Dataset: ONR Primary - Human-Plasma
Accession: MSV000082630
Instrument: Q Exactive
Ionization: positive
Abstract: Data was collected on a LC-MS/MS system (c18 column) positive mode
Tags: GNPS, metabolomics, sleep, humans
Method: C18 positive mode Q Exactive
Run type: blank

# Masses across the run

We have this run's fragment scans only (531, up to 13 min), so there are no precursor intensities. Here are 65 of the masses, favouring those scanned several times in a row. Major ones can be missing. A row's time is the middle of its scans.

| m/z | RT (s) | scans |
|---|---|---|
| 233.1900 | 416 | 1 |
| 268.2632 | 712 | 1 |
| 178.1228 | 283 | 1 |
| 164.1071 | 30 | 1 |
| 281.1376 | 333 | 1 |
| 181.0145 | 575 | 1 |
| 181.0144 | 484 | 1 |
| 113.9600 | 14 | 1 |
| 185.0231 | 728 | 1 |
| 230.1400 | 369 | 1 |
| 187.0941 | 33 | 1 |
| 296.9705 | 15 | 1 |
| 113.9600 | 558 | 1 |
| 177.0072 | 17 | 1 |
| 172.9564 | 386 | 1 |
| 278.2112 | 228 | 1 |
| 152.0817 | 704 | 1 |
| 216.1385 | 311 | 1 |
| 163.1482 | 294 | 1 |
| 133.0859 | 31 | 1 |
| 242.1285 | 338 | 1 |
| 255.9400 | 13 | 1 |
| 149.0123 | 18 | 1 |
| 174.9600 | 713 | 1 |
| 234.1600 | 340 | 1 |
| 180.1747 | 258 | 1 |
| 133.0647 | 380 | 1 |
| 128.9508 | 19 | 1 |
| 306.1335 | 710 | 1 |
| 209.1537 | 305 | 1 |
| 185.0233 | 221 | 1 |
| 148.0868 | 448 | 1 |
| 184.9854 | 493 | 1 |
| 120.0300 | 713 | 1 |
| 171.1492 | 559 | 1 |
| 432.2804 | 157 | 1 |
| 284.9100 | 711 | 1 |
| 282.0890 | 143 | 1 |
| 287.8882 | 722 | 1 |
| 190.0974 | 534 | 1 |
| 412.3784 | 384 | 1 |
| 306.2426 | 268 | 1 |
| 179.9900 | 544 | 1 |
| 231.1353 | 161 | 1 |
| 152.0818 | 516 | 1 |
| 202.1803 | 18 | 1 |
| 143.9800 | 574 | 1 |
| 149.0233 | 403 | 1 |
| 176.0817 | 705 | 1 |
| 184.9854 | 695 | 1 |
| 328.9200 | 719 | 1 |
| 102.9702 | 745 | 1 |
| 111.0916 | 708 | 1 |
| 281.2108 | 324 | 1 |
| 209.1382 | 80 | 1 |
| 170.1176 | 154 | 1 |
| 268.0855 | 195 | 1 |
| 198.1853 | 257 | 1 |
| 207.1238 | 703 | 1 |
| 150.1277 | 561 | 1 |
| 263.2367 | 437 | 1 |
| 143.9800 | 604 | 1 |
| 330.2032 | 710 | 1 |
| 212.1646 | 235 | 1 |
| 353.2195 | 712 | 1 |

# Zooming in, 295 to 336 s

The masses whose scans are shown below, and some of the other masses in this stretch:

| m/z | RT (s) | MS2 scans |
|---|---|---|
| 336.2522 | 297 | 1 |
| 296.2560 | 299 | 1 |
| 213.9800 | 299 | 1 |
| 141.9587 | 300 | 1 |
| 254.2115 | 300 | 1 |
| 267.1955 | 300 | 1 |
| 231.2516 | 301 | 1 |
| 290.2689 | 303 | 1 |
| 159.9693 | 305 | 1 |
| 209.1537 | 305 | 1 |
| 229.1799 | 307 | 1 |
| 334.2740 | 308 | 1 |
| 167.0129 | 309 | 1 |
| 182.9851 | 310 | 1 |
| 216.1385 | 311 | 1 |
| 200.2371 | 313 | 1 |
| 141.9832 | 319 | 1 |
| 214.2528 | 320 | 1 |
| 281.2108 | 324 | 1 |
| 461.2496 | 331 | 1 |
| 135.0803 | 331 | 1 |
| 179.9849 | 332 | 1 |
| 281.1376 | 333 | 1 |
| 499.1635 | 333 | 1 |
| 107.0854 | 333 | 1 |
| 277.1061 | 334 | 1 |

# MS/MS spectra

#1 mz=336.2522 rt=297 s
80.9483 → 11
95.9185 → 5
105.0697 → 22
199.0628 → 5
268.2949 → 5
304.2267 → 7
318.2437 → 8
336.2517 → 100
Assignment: Ion formula probably C20H34NO3+. A better scan would help confirm this.
Peaks:
- m/z 105.0697 C8H9+
- m/z 304.2267 C19H30NO2+ (loss of CH4O)
- m/z 318.2437 C20H32NO2+ (loss of H2O)
- m/z 336.2517 precursor

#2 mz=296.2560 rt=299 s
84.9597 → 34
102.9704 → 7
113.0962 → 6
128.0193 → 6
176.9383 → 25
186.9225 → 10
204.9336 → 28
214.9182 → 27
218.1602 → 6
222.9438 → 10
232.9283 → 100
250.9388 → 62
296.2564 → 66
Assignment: Likely inorganic or metal-containing ion.

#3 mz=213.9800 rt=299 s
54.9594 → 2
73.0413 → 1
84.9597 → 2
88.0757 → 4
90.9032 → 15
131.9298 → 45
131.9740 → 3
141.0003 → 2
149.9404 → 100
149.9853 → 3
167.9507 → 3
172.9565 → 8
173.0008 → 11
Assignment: Likely inorganic or metal-containing ion.

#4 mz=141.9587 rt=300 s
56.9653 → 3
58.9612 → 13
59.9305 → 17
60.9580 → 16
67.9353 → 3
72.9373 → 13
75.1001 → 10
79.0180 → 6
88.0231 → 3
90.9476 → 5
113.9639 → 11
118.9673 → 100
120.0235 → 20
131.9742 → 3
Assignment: Likely inorganic or metal-containing ion.

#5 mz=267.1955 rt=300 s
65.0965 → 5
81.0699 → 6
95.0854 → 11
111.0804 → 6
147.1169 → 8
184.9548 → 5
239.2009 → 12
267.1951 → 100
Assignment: Ion formula probably C16H27O3+.
Ranked candidates for C16H26O3 [M+H]+:
- CC(=O)OCC(C)C1CCC2(C)C(=O)CCCC12C: 17%
- [3-(hydroxymethyl)-1-adamantyl] 2-methylbutanoate, CCC(C)C(=O)OC12CC3CC(CC(CO)(C3)C1)C2: 8%
- CC1OC2(CO)CCCC2(C)C12C=CC(C)(O)CC2: 6%
- not listed: 69%
Peaks:
- m/z 81.0699 C6H9+
- m/z 95.0854 C7H11+
- m/z 111.0804 C7H11O+
- m/z 147.1169 C11H15+
- m/z 239.2009 C15H27O2+ (loss of CO)
- m/z 267.1951 precursor

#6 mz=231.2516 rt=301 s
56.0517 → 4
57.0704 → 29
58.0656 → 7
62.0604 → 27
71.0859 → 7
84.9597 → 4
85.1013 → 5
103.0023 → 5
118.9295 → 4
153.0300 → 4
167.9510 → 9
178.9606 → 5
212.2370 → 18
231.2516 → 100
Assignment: Unassigned.

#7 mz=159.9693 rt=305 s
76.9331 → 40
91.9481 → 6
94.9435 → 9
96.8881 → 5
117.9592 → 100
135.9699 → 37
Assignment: Likely inorganic or metal-containing ion.

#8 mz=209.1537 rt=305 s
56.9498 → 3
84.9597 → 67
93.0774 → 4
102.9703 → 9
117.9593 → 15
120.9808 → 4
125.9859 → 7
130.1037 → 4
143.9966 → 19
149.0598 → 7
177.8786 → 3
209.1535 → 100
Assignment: Ion formula probably C13H21O2+. A better scan would help confirm this. Some main peaks are unassigned, so the spectrum may be mixed.

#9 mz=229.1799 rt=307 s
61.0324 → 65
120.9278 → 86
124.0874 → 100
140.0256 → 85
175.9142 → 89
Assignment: Ion formula probably C13H25O3+.

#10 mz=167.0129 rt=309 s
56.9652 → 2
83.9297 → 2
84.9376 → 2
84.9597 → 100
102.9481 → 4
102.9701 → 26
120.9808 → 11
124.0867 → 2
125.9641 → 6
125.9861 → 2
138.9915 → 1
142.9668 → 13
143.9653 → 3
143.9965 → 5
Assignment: Likely inorganic or metal-containing ion.

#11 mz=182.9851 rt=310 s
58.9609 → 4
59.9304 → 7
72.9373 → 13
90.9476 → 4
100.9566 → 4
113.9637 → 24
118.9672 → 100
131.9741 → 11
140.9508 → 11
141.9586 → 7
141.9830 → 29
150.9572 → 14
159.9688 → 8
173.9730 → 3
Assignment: Likely inorganic or metal-containing ion.

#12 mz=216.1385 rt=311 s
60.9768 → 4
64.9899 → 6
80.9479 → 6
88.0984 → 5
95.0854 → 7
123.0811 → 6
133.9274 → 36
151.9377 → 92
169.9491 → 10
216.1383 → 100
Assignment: Likely inorganic or metal-containing ion.

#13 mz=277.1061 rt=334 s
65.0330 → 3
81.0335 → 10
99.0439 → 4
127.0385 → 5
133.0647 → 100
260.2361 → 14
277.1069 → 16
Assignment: Ion formula C15H17O5+; adduct and structure open.
Peaks:
- m/z 81.0335 C5H5O+
- m/z 99.0439 C5H7O2+
- m/z 127.0385 C6H7O3+
- m/z 133.0647 C9H9O+
- m/z 277.1069 precursor

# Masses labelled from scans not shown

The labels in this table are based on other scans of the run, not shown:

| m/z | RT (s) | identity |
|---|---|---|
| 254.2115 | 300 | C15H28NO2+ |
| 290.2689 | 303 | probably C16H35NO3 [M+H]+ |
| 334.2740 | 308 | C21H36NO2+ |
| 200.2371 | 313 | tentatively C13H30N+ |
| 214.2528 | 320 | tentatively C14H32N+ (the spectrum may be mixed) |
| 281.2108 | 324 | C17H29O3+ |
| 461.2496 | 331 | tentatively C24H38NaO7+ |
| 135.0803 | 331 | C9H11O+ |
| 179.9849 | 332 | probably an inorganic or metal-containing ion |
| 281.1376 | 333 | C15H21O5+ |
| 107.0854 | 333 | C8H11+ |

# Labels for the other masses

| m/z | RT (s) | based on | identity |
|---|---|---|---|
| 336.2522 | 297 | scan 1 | tentatively C20H34NO3+ |
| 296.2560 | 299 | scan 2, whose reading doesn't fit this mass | not assigned |
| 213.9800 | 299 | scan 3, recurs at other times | probably an inorganic or metal-containing ion (perhaps background, or a peak's tail) |
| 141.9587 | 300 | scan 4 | probably an inorganic or metal-containing ion |
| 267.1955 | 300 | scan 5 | tentatively C16H27O3+ |
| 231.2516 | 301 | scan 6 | not assigned |
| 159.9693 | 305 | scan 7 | probably an inorganic or metal-containing ion |
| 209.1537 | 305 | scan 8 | tentatively C13H21O2+ (the spectrum may be mixed) |
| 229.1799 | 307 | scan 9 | tentatively C13H25O3+ |
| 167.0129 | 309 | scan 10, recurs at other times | probably an inorganic or metal-containing ion (perhaps background, or a peak's tail) |
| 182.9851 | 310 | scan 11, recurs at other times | probably an inorganic or metal-containing ion (perhaps background, or a peak's tail) |
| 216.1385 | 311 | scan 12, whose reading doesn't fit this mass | not assigned |
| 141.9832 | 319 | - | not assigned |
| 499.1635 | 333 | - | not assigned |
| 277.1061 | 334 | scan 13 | C15H17O5+ |